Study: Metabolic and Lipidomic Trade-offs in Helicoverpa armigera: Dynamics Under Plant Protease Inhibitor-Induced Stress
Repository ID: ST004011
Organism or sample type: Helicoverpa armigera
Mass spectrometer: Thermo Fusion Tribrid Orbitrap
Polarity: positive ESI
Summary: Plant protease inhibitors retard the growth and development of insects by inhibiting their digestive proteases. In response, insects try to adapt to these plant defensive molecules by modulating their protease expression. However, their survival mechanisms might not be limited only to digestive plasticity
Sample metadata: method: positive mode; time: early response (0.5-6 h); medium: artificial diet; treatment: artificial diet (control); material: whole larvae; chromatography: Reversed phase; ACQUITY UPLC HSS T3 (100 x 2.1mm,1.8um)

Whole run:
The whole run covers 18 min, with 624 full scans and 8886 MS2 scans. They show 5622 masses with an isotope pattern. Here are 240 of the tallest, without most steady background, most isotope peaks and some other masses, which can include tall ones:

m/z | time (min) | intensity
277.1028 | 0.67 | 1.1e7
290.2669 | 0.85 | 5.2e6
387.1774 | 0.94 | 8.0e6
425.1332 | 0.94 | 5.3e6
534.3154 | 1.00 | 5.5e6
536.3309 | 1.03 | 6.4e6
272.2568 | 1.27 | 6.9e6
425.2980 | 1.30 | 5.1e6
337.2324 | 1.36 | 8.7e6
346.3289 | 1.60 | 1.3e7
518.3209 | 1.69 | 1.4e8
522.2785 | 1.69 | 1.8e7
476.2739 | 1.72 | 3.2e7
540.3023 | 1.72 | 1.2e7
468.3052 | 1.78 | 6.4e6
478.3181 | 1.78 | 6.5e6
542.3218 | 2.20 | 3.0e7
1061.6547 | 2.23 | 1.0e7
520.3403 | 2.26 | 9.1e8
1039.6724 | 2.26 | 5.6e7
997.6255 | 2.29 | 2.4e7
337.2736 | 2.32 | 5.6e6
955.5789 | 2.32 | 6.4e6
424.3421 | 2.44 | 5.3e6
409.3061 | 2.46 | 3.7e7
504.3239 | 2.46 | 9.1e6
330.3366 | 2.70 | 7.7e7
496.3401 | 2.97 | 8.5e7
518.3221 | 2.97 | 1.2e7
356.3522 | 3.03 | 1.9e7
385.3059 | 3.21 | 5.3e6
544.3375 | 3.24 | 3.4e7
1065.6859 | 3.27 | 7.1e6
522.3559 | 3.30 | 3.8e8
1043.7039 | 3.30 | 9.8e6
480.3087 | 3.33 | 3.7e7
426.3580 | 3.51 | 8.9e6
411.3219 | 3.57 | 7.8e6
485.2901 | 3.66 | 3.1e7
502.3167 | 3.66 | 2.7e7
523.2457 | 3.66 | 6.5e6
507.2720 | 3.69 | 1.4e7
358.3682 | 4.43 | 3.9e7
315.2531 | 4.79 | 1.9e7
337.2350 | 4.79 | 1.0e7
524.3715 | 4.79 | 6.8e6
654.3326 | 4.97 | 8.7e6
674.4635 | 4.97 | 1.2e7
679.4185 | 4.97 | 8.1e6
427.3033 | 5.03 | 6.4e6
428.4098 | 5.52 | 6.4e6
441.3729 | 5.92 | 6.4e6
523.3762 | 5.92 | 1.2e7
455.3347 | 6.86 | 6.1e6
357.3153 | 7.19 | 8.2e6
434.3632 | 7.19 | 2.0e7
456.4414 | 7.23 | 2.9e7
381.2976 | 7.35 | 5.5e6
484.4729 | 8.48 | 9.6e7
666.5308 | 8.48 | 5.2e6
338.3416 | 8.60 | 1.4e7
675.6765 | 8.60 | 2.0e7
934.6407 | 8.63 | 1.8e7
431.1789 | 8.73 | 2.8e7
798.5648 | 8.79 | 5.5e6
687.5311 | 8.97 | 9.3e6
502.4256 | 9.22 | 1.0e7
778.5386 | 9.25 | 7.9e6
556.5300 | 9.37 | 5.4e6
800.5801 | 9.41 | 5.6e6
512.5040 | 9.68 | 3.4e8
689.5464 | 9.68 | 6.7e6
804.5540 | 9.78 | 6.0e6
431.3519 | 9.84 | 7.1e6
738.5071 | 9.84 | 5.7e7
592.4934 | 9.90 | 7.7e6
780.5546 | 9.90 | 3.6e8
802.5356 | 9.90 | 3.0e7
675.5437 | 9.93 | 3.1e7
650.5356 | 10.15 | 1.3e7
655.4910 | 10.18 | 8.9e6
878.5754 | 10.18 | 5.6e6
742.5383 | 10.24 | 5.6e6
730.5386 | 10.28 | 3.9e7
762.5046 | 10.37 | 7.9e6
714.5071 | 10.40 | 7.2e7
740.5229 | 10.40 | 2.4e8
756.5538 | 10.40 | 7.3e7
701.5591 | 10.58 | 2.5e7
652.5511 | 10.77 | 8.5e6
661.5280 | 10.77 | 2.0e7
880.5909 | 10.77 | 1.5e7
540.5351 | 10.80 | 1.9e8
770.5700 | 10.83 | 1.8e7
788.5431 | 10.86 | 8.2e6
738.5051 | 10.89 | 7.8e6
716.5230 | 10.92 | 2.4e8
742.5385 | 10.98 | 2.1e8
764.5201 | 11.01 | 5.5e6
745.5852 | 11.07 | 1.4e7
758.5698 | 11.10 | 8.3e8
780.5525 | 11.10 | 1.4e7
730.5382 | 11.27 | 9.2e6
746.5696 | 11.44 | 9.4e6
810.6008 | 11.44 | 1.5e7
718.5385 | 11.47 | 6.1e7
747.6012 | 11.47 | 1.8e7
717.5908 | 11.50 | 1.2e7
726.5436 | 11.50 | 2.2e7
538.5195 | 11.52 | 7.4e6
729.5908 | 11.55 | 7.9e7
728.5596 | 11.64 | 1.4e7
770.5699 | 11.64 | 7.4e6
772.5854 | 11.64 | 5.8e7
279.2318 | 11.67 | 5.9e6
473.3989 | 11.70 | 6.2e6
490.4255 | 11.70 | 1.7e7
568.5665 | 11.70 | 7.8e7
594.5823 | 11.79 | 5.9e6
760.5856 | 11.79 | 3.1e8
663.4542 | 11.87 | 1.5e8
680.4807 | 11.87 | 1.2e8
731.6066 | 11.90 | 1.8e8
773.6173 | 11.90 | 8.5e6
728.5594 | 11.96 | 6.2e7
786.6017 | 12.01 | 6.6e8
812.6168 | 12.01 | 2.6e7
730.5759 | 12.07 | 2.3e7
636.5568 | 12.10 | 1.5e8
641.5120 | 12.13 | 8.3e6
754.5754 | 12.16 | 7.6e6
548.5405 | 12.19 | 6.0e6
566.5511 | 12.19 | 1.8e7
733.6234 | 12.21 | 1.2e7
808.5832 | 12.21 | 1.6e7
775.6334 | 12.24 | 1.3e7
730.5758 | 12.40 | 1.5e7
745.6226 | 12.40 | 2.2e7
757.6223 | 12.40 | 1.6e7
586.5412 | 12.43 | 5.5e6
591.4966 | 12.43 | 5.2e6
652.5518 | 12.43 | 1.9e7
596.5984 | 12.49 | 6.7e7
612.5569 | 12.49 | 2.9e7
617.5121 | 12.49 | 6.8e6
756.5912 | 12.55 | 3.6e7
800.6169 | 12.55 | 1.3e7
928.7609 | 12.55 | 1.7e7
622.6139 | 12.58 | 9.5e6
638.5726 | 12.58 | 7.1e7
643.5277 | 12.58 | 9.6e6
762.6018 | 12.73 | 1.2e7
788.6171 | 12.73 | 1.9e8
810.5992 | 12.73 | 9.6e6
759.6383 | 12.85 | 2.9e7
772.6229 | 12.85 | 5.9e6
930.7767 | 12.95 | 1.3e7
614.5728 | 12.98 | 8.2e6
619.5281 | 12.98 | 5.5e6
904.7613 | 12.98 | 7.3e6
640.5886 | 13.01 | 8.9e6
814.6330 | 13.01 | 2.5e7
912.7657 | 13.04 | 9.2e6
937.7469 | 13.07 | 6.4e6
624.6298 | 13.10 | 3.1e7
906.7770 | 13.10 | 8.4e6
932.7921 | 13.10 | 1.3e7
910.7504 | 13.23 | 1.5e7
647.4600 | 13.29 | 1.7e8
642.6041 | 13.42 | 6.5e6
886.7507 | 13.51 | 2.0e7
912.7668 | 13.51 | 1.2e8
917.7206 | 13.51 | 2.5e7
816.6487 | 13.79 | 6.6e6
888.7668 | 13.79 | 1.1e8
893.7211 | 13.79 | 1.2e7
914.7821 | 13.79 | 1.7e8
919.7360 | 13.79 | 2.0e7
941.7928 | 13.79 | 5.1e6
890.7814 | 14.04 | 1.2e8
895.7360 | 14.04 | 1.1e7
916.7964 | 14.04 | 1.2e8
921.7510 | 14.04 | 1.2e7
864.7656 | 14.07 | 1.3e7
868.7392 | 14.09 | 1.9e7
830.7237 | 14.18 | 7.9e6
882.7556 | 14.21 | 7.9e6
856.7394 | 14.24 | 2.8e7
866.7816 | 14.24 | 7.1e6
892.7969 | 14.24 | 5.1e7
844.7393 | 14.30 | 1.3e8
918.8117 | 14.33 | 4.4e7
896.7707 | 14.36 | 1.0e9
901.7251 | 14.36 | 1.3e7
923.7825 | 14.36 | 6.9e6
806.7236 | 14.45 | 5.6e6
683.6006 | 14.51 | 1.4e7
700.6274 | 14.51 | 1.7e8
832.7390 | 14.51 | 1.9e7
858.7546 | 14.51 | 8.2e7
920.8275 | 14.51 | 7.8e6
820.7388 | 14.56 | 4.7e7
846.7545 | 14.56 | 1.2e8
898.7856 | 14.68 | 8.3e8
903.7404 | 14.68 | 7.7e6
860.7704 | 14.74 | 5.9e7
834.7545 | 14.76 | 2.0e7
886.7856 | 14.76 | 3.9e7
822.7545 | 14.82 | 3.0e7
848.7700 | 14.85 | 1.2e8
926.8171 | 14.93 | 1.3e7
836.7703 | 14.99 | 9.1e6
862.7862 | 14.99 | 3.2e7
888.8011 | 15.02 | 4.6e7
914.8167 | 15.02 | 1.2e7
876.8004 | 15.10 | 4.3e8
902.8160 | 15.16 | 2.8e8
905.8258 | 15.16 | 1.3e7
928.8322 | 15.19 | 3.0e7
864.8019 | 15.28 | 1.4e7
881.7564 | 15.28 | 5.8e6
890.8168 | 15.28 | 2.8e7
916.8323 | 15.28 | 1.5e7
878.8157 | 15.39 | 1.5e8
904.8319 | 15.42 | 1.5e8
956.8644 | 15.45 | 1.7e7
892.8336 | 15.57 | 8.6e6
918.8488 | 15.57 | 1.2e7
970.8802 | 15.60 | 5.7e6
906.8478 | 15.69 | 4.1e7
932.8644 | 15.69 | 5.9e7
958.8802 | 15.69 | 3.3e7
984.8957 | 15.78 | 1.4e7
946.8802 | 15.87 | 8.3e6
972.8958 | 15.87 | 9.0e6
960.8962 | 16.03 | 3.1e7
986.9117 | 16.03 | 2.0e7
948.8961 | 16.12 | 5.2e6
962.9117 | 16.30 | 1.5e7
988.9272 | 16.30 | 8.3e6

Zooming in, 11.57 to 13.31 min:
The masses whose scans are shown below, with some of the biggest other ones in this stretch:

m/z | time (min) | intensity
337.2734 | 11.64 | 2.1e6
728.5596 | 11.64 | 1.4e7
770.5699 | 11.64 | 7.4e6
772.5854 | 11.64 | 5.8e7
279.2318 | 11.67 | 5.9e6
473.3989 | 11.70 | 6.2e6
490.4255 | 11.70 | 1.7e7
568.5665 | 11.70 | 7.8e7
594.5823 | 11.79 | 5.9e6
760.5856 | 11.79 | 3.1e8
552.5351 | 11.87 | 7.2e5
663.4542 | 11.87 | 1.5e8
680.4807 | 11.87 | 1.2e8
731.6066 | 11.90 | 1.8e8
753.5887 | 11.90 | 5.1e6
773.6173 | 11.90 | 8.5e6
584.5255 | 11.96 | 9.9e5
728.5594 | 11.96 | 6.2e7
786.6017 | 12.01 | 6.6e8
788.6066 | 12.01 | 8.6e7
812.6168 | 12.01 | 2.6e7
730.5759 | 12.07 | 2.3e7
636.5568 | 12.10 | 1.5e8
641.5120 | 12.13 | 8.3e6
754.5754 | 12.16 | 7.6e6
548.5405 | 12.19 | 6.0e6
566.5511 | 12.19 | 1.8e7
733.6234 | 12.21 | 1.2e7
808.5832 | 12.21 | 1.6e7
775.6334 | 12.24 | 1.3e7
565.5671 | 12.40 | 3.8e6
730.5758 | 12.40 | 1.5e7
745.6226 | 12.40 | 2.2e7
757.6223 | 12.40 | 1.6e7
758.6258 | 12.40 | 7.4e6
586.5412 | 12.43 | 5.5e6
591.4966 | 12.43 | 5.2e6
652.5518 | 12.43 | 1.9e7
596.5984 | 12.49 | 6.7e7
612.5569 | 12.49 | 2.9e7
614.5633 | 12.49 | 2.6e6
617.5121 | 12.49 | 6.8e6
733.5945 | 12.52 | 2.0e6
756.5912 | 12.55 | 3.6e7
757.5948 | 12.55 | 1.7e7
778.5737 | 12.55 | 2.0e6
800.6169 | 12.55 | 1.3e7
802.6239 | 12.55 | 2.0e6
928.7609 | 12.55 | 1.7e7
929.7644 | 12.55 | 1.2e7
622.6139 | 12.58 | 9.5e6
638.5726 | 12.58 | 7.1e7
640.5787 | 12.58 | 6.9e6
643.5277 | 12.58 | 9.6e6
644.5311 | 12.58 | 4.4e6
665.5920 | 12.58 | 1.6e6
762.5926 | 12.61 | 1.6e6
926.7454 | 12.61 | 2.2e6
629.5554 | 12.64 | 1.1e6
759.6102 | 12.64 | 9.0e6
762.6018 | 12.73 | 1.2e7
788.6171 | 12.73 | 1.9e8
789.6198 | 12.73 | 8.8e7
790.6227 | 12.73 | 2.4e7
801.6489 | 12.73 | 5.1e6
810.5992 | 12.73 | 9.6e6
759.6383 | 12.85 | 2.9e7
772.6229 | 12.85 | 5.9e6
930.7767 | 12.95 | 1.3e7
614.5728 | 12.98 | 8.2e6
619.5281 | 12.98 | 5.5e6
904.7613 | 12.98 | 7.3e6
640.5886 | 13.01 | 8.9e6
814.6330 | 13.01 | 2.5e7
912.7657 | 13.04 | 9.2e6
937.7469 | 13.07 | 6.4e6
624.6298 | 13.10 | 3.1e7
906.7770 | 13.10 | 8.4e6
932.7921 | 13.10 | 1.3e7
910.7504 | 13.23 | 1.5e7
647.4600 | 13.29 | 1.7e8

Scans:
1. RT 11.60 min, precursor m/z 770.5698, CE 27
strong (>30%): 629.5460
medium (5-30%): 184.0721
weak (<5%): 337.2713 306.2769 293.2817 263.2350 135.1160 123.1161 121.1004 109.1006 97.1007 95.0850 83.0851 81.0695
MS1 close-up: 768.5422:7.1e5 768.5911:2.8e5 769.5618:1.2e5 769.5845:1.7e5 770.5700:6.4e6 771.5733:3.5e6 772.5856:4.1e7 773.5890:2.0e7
Composition C43H81NO8P+; not identified further. Likely class: Glycerophospholipids.
Peaks: m/z 81.0695 C6H9+ | m/z 95.0850 C7H11+ | m/z 184.0721 C5H15NO4P+ | m/z 293.2817 C20H37O+ | m/z 629.5460 C41H73O4+ (C2H8NO4P lost)

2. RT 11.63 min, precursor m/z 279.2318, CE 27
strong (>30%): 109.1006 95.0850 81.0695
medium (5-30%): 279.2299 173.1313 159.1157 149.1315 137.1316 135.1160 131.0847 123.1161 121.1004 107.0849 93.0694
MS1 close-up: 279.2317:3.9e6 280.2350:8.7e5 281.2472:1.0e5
[M+H]+ of FA 18:3, C18H30O2; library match, given at the level the spectrum supports. (fatty acid).
Peaks: m/z 81.0695 C6H9+ (C12H22O2 lost) | m/z 93.0694 C7H9+ (C11H22O2 lost) | m/z 95.0850 C7H11+ (C11H20O2 lost) | m/z 107.0849 C8H11+ (C10H20O2 lost) | m/z 109.1006 C8H13+ (C10H18O2 lost) | m/z 121.1004 C9H13+ (C9H18O2 lost) | m/z 123.1161 C9H15+ (C9H16O2 lost) | m/z 131.0847 C10H11+ | m/z 135.1160 C10H15+ (C8H16O2 lost) | m/z 137.1316 C10H17+ (C8H14O2 lost) | m/z 149.1315 C11H17+ (C7H14O2 lost) | m/z 279.2299 C18H31O2+ precursor

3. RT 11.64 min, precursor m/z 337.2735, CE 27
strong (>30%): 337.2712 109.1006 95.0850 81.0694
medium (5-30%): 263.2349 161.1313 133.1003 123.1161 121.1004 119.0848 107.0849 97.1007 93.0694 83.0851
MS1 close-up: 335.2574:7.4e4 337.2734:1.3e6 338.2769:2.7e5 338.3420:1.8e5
Composition C21H37O3+; not identified further. May be an in-source fragment.
Peaks: m/z 81.0694 C6H9+ | m/z 83.0851 C6H11+ | m/z 93.0694 C7H9+ | m/z 95.0850 C7H11+ | m/z 97.1007 C7H13+ | m/z 107.0849 C8H11+ | m/z 109.1006 C8H13+ | m/z 119.0848 C9H11+ | m/z 121.1004 C9H13+ | m/z 123.1161 C9H15+ | m/z 133.1003 C10H13+ | m/z 161.1313 C12H17+ (C9H20O3 lost) | m/z 263.2349 C18H31O+ (C3H6O2 lost) | m/z 337.2712 C21H37O3+ precursor

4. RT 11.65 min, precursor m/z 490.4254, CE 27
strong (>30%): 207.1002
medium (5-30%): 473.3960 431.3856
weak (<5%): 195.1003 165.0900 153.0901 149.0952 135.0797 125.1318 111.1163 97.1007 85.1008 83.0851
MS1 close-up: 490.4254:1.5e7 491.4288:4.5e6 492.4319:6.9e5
Level 3: C31H52O3 | [M+NH4]+ | alpha-TOCHOPHERYL ACETATE or isomer | CC(=O)Oc1c(C)c(C)c2c(c1C)CCC(C)(CCCC(C)CCCC(C)CCCC(C)C)O2 Chain isomers are possible. (Lipids and lipid-like molecules / Prenol lipids).
Peaks: m/z 83.0851 C6H11+ | m/z 85.1008 C6H13+ | m/z 97.1007 C7H13+ | m/z 111.1163 C8H15+ | m/z 125.1318 C9H17+ | m/z 135.0797 C9H11O+ | m/z 149.0952 C10H13O+ | m/z 153.0901 C9H13O2+ | m/z 165.0900 C10H13O2+ | m/z 195.1003 C11H15O3+ | m/z 207.1002 C12H15O3+ | m/z 431.3856 C29H51O2+ (C2H5NO lost)

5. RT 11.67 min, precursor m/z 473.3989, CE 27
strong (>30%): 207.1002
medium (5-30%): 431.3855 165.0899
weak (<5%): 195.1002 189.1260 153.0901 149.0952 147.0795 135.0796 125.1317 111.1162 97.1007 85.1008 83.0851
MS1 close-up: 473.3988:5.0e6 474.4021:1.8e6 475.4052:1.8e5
Comes out with scan 4, and the two masses fit one molecule, C31H52O3, as [M+NH4]+ there and [M+H]+ here. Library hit: alpha-TOCHOPHERYL ACETATE; C31H52O3; [M+H]+; CC(=O)Oc1c(C)c(C)c2c(c1C)CCC(C)(CCCC(C)CCCC(C)CCCC(C)C)O2. Branching and double-bond position are not determined by this spectrum. Belongs to Prenol lipids.
Peaks: m/z 83.0851 C6H11+ | m/z 97.1007 C7H13+ | m/z 111.1162 C8H15+ | m/z 147.0795 C10H11O+ | m/z 149.0952 C10H13O+ | m/z 153.0901 C9H13O2+ | m/z 165.0899 C10H13O2+ | m/z 207.1002 C12H15O3+ | m/z 431.3855 C29H51O2+ (C2H2O lost)

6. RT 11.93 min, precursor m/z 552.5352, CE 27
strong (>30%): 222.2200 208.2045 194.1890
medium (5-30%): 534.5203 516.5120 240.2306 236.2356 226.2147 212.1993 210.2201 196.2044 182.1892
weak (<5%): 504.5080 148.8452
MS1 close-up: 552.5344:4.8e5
Likely formula C35H69NO3 ([M+H]+, ion C35H70NO3+). Likely class: Sphingolipids.
Peaks: m/z 182.1892 C12H24N+ | m/z 194.1890 C13H24N+ | m/z 196.2044 C13H26N+ | m/z 208.2045 C14H26N+ | m/z 210.2201 C14H28N+ | m/z 212.1993 C13H26NO+ | m/z 222.2200 C15H28N+ | m/z 226.2147 C14H28NO+ | m/z 236.2356 C16H30N+ | m/z 240.2306 C15H30NO+ | m/z 516.5120 C35H66NO+ (2 H2O lost) | m/z 534.5203 C35H68NO2+ (H2O lost)

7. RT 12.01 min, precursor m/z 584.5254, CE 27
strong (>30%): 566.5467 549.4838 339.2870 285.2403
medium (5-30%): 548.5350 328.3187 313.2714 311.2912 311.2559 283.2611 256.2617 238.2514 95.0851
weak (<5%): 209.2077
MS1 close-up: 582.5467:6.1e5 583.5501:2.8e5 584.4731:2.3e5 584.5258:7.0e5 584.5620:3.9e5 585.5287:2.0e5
diacylglycerol; DG 32:1; C35H66O5; [M+NH4]+.
Peaks: m/z 95.0851 C7H11+ | m/z 238.2514 C16H32N+ | m/z 256.2617 C16H34NO+ | m/z 283.2611 C18H35O2+ | m/z 285.2403 C17H33O3+ | m/z 311.2559 C19H35O3+ | m/z 313.2714 C19H37O3+ | m/z 328.3187 C20H42NO2+ | m/z 339.2870 C21H39O3+ | m/z 549.4838 C35H65O4+ (H2O + NH3 lost)

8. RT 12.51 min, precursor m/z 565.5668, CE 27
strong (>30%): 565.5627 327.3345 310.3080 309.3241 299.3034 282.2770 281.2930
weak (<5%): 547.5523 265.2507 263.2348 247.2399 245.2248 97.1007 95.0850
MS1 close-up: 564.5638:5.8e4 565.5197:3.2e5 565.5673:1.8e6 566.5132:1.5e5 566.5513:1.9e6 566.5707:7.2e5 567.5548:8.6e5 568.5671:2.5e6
[M+H]+ of C36H72N2O2; a weak lead is N-[2-(hexadecanoylamino)ethyl]octadecanamide, CCCCCCCCCCCCCCCCCC(=O)NCCNC(=O)CCCCCCCCCCCCCCC or something close to it. Likely class: Fatty Acyls.
Peaks: m/z 265.2507 C18H33O+ | m/z 281.2930 C18H37N2+ | m/z 282.2770 C18H36NO+ | m/z 299.3034 C18H39N2O+ | m/z 309.3241 C20H41N2+ | m/z 310.3080 C20H40NO+ | m/z 327.3345 C20H43N2O+ | m/z 565.5627 C36H73N2O2+ precursor
Possible structures for C36H72N2O2 [M+H]+ (probability): 42% N-[2-(hexadecanoylamino)ethyl]octadecanamide, CCCCCCCCCCCCCCCCCC(=O)NCCNC(=O)CCCCCCCCCCCCCCC | 58% not listed

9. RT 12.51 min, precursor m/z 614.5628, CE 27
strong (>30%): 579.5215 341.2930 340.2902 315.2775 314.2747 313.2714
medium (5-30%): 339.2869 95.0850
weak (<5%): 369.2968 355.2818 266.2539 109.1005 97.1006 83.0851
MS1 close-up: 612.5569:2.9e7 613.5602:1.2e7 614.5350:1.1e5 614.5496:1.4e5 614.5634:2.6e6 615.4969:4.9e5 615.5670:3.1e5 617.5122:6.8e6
Tentative composition C37H74NO5+. What was isolated is the M+2 isotope of that ion.

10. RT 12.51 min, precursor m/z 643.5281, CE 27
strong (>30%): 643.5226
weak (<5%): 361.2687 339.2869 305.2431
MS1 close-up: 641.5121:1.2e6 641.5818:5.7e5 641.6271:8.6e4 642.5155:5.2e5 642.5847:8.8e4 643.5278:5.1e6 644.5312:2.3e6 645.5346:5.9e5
Likely formula C39H72O5 ([M+Na]+, ion C39H72NaO5+). Likely class: Glycerolipids.
Peaks: m/z 305.2431 C18H34NaO2+ | m/z 339.2869 C21H39O3+ | m/z 361.2687 C21H38NaO3+ | m/z 643.5226 C39H72NaO5+ precursor

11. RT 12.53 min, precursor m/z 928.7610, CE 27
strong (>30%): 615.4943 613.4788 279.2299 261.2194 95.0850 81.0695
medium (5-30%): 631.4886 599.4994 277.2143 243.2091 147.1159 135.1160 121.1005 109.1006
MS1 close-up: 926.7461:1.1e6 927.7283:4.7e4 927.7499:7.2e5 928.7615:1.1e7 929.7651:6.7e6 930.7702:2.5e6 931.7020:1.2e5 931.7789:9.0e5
Likely formula C57H98O8 ([M+NH4]+, ion C57H102NO8+). Likely class: Glycerolipids.
Peaks: m/z 81.0695 C6H9+ | m/z 95.0850 C7H11+ | m/z 109.1006 C8H13+ | m/z 121.1005 C9H13+ | m/z 135.1160 C10H15+ | m/z 147.1159 C11H15+ | m/z 243.2091 C18H27+ | m/z 261.2194 C18H29O+ | m/z 277.2143 C18H29O2+ | m/z 279.2299 C18H31O2+ | m/z 599.4994 C39H67O4+ | m/z 613.4788 C39H65O5+ | m/z 615.4943 C39H67O5+ | m/z 631.4886 C39H67O6+

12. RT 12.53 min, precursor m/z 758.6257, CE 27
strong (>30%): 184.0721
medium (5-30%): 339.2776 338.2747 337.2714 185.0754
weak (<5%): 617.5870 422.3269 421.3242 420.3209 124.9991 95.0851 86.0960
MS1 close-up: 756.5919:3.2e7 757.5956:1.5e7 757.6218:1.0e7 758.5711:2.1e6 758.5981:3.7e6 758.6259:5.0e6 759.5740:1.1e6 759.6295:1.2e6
[M+H]+ of SM 38:2;O2, C43H85N2O6P. What was isolated is the M+1 isotope of that ion. The spectrum may be mixed.

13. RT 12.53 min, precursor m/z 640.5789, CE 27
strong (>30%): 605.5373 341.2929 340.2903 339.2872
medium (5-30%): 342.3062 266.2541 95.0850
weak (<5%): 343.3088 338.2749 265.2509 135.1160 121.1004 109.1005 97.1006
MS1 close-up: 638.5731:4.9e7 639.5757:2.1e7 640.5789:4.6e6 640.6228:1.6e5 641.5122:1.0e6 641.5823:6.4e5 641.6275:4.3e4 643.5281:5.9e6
Composition C39H76NO5+; not identified further. What was isolated is the M+2 isotope of that ion.

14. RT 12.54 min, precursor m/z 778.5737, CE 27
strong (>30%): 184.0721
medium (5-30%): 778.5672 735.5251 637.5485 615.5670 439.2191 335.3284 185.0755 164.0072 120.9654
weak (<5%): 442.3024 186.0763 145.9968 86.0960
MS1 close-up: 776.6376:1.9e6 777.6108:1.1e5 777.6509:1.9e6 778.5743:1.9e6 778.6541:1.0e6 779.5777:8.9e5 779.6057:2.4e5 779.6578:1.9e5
Composition C43H82NNaO7P+; not identified further. Likely class: Glycerophospholipids. Another ion of the same compound would help confirm this.
Peaks: m/z 164.0072 C2H8NNaO4P+ | m/z 335.3284 C23H43O+ | m/z 439.2191 C21H37NaO6P+ | m/z 637.5485 C41H74NaO3+ (C2H8NO4P lost) | m/z 735.5251 C41H77NaO7P+ (C2H5N lost) | m/z 778.5672 C43H82NNaO7P+ precursor

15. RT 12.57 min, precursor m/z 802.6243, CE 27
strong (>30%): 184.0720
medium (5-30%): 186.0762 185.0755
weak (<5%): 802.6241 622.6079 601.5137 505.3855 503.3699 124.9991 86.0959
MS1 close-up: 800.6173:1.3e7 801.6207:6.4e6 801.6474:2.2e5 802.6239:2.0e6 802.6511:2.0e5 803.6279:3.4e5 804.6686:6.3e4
Tentative composition C45H87NO8P+.

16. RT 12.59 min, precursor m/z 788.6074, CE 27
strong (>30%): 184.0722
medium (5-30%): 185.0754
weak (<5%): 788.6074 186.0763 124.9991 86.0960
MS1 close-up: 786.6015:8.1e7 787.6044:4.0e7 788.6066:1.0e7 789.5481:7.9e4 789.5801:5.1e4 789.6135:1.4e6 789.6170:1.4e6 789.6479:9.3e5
Tentative composition C44H85NO8P+. What was isolated is the M+2 isotope of that ion.

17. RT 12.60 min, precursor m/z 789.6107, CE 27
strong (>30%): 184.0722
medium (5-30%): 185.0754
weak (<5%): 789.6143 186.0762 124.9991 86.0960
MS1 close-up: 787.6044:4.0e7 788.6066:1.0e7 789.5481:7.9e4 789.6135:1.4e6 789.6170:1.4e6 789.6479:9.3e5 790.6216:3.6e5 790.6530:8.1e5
Tentative composition C43H86N2O8P+. The spectrum may be mixed.
Peaks: m/z 184.0722 C5H15NO4P+ | m/z 789.6143 C43H86N2O8P+ precursor

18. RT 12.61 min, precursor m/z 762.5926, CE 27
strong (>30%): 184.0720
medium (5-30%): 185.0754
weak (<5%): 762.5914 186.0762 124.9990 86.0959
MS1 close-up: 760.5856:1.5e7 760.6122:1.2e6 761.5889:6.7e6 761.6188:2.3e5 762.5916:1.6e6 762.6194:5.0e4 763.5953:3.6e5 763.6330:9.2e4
Likely the lipid PC 34:1 (C42H82NO8P, [M+H]+). What was isolated is the M+2 isotope of that ion.

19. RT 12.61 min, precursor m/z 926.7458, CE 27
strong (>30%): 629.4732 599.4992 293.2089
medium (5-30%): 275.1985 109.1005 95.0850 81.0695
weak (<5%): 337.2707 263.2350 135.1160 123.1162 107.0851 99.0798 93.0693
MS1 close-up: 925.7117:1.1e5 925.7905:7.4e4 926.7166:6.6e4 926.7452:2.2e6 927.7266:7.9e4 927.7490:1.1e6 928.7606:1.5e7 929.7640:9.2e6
Tentative composition C57H100NO8+.
Peaks: m/z 81.0695 C6H9+ | m/z 95.0850 C7H11+ | m/z 109.1005 C8H13+ | m/z 263.2350 C18H31O+ | m/z 275.1985 C18H27O2+ | m/z 293.2089 C18H29O3+ | m/z 599.4992 C39H67O4+ | m/z 629.4732 C39H65O6+

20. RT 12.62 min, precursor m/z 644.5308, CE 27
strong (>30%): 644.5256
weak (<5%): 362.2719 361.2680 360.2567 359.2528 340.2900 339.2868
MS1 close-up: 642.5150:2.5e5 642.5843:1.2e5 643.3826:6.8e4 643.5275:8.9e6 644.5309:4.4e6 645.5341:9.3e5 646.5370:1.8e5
Composition C39H72NaO5+; not identified further. What was isolated is the M+1 isotope of that ion.

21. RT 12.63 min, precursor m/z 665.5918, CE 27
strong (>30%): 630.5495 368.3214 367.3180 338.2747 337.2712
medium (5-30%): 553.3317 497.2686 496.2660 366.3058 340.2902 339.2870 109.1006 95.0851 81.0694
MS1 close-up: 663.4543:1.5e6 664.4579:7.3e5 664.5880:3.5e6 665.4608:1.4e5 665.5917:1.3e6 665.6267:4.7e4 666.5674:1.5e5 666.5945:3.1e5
Composition C41H78NO5+; not identified further. What was isolated is the M+1 isotope of that ion.

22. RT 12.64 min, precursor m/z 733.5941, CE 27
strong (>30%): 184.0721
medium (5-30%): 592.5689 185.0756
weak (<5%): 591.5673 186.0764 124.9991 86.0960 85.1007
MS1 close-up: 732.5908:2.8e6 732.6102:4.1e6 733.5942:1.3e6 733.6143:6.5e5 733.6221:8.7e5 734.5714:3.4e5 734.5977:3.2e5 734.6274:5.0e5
Composition C41H83NO7P+; not identified further. Likely class: Glycerophospholipids. What was isolated is the M+1 isotope of that ion. The spectrum may be mixed.

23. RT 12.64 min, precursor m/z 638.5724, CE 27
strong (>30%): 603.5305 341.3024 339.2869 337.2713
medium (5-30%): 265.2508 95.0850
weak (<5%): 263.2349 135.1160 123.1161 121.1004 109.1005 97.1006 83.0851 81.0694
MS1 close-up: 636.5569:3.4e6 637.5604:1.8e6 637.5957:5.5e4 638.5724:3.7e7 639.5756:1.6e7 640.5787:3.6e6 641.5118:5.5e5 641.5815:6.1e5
Elutes with scan 10, and together they fit one molecule, C39H72O5, as [M+Na]+ there and [M+NH4]+ here. [M+NH4]+ of DG 36:2, C39H72O5 (rule-based lipid annotation). Only the total of carbons and double bonds is known.
Peaks: m/z 95.0850 C7H11+ | m/z 109.1005 C8H13+ | m/z 265.2508 C18H33O+ | m/z 337.2713 C21H37O3+ | m/z 339.2869 C21H39O3+ | m/z 341.3024 C21H41O3+ | m/z 603.5305 C39H71O4+ (H2O + NH3 lost)

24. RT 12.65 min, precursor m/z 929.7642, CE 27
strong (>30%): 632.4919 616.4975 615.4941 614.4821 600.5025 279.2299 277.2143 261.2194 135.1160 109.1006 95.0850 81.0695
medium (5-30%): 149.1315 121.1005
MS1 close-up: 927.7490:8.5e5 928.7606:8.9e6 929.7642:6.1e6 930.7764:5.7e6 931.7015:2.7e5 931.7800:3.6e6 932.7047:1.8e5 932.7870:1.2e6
Composition C57H102NO8+; not identified further. Likely class: Glycerolipids. What was isolated is the M+1 isotope of that ion.

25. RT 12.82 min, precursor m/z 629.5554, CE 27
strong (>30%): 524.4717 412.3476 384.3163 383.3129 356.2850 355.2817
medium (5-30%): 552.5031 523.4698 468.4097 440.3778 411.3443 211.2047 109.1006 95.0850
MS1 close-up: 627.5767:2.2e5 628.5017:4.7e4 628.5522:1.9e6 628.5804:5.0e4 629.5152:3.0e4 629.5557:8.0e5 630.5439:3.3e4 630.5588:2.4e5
Composition C37H74NO6+; not identified further. What was isolated is the M+1 isotope of that ion.

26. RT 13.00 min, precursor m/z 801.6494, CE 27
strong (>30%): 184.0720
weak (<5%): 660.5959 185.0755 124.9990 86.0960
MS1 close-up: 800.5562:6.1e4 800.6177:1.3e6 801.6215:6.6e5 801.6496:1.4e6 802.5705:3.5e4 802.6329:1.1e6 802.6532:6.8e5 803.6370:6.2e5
Tentative composition C45H90N2O7P+. Another ion of the same compound would help confirm this.
Peaks: m/z 184.0720 C5H15NO4P+

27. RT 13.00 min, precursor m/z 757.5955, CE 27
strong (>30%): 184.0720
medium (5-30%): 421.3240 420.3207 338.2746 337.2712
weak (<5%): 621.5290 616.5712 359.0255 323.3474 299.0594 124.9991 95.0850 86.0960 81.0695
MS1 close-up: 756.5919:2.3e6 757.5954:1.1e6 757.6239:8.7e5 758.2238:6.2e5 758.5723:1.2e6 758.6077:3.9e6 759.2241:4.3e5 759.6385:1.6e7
Tentative composition C43H83NO7P+. What was isolated is the M+1 isotope of that ion.

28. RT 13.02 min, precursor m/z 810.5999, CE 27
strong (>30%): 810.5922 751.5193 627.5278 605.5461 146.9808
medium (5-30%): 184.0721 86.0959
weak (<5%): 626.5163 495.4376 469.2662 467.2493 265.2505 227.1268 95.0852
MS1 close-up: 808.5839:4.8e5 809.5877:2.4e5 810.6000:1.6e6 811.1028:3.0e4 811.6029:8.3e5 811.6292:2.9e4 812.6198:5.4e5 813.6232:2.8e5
Likely the lipid PC 36:1 (C44H86NO8P, [M+Na]+). Another ion of the same compound would help confirm this.
Peaks: m/z 86.0959 C5H12N+ | m/z 146.9808 C2H5NaO4P+ | m/z 627.5278 C39H72NaO4+ (C5H14NO4P lost) | m/z 751.5193 C41H77NaO8P+ (C3H9N lost) | m/z 810.5922 C44H86NNaO8P+ precursor

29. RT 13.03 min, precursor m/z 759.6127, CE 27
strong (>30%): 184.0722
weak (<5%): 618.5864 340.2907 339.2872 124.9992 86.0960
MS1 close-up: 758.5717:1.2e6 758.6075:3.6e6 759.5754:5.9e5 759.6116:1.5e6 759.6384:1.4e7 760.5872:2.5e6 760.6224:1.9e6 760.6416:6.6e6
Tentatively the lipid PE O-38:2 (C43H84NO7P, [M+H]+). What was isolated is the M+1 isotope of that ion. The spectrum may be mixed.

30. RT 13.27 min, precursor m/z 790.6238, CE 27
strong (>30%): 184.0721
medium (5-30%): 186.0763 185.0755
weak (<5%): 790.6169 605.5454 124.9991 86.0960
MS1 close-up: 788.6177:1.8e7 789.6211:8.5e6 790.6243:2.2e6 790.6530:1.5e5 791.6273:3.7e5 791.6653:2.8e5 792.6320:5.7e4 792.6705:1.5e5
[M+H]+ of PC 36:1, C44H86NO8P. What was isolated is the M+2 isotope of that ion.

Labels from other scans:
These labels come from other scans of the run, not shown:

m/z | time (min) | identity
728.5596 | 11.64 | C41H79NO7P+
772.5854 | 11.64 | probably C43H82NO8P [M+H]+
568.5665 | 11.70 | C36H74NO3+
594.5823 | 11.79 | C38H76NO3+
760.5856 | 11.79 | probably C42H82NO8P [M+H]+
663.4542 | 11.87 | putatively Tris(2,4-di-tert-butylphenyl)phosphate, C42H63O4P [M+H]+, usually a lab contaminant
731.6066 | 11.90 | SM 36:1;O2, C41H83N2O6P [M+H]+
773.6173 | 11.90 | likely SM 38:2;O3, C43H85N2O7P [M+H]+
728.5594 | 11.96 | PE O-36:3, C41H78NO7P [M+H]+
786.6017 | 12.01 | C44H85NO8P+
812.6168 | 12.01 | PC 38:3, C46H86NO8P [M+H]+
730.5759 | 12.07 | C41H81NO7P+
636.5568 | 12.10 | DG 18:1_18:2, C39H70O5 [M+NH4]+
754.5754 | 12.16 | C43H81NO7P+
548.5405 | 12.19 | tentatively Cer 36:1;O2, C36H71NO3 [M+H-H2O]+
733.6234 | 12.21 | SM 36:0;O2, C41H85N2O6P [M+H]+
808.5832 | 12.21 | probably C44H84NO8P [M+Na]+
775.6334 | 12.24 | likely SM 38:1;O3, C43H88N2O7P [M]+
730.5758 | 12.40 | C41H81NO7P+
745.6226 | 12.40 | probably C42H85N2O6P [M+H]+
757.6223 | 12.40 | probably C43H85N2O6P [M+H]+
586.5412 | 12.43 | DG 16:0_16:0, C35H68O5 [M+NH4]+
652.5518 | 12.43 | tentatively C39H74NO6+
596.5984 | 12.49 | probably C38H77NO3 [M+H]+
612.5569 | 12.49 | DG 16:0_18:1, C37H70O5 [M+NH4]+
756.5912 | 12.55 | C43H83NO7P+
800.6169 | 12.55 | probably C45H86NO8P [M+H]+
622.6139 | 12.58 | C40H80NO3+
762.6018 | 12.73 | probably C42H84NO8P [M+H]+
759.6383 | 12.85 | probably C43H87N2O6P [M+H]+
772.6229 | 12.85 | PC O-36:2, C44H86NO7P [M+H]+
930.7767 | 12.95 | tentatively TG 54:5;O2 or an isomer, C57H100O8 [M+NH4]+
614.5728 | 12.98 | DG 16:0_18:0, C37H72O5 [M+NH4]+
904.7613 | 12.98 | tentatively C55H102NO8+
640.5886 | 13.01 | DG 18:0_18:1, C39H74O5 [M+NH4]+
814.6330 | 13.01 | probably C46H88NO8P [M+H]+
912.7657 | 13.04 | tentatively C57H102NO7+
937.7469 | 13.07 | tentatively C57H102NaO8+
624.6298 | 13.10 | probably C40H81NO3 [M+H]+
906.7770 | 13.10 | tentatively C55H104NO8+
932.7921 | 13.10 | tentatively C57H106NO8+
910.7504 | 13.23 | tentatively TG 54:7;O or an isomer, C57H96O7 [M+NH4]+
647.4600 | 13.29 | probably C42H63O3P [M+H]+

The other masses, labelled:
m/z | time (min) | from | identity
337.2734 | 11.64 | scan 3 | C21H37O3+
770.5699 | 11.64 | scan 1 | C43H81NO8P+
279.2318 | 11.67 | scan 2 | putatively FA 18:3, C18H30O2 [M+H]+
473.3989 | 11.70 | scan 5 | putatively alpha-TOCHOPHERYL ACETATE or an isomer, C31H52O3 [M+H]+
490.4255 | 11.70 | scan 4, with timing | probably [M+NH4]+ of the molecule that gives 473.3989 (putatively alpha-TOCHOPHERYL ACETATE or an isomer)
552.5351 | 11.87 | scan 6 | probably C35H69NO3 [M+H]+
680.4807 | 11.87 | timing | probably [M+NH4]+ of the molecule that gives 663.4542 (putatively Tris(2,4-di-tert-butylphenyl)phosphate), usually a lab contaminant
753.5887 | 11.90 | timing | probably [M+Na]+ of the molecule that gives 731.6066 (SM 36:1;O2)
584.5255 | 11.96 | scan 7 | DG 32:1, C35H66O5 [M+NH4]+
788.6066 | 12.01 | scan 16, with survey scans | probably an isotope peak of 786.6017
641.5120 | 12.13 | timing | probably [M+Na]+ of the molecule that gives 636.5568 (DG 18:1_18:2)
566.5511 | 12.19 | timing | probably [M+H]+ of the molecule that gives 548.5405 (tentatively Cer 36:1;O2)
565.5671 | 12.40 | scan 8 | tentatively N-[2-(hexadecanoylamino)ethyl]octadecanamide or an isomer, C36H72N2O2 [M+H]+, usually a lab contaminant
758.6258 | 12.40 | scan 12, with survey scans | probably an isotope peak of 757.6223
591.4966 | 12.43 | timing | probably [M+Na]+ of the molecule that gives 586.5412 (DG 16:0_16:0)
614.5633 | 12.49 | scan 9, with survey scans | probably an isotope peak of 612.5569
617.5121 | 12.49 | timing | probably [M+Na]+ of the molecule that gives 612.5569 (DG 16:0_18:1)
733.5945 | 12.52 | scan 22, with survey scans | probably an isotope peak of 732.5909
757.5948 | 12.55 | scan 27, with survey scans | probably an isotope peak of 756.5912
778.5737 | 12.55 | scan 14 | probably C43H82NNaO7P+
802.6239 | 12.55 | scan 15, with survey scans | probably an isotope peak of 800.6169
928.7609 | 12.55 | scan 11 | probably C57H98O8 [M+NH4]+
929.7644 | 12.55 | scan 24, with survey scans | probably an isotope peak of 928.7609
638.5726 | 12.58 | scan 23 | DG 36:2, C39H72O5 [M+NH4]+
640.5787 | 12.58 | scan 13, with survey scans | probably an isotope peak of 638.5726
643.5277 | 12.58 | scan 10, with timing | probably [M+Na]+ of the molecule that gives 638.5726 (DG 36:2)
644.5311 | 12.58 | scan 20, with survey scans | probably an isotope peak of 643.5277
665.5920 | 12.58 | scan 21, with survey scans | probably an isotope peak of 664.5881
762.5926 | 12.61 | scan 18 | perhaps an isotope peak of C42H83NO8P+
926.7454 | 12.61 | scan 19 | tentatively C57H100NO8+
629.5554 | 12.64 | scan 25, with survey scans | probably an isotope peak of 628.5518
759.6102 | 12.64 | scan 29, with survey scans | probably an isotope peak of 758.6068
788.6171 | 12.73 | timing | probably [M+H]+ of the molecule that gives 810.5992 (likely PC 36:1)
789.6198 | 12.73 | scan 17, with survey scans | probably an isotope peak of 788.6171, and not the ion that its scan alone suggests
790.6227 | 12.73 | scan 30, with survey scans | probably an isotope peak of 788.6171
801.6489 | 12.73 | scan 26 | tentatively C45H90N2O7P+
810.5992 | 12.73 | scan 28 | likely PC 36:1, C44H86NO8P [M+Na]+
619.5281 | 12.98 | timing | probably [M+Na]+ of the molecule that gives 614.5728 (DG 16:0_18:0)

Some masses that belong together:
- At 11.70 min, 2 masses probably come from one molecule, putatively alpha-TOCHOPHERYL ACETATE or an isomer (C31H52O3): 473.3989 [M+H]+ and 490.4255 [M+NH4]+.
- At 11.87 min, 2 masses probably come from one molecule, putatively Tris(2,4-di-tert-butylphenyl)phosphate (C42H63O4P), usually a lab contaminant: 663.4542 [M+H]+ and 680.4807 [M+NH4]+.
- At 11.90 min, 2 masses probably come from one molecule, SM 36:1;O2 (C41H83N2O6P): 731.6066 [M+H]+ and 753.5887 [M+Na]+.
- At 12.10 min, 2 masses probably come from one molecule, DG 18:1_18:2 (C39H70O5): 636.5568 [M+NH4]+ and 641.5120 [M+Na]+.
- At 12.19 min, 2 masses probably come from one molecule, tentatively Cer 36:1;O2 (C36H71NO3): 548.5405 [M+H-H2O]+ and 566.5511 [M+H]+.
- At 12.43 min, 2 masses probably come from one molecule, DG 16:0_16:0 (C35H68O5): 586.5412 [M+NH4]+ and 591.4966 [M+Na]+.
- At 12.49 min, 2 masses probably come from one molecule, DG 16:0_18:1 (C37H70O5): 612.5569 [M+NH4]+ and 617.5121 [M+Na]+.
- At 12.58 min, 2 masses probably come from one molecule, DG 36:2 (C39H72O5): 638.5726 [M+NH4]+ and 643.5277 [M+Na]+.
- At 12.73 min, 2 masses probably come from one molecule, likely PC 36:1 (C44H86NO8P): 810.5992 [M+Na]+ and 788.6171 [M+H]+.
- At 12.98 min, 2 masses probably come from one molecule, DG 16:0_18:0 (C37H72O5): 614.5728 [M+NH4]+ and 619.5281 [M+Na]+.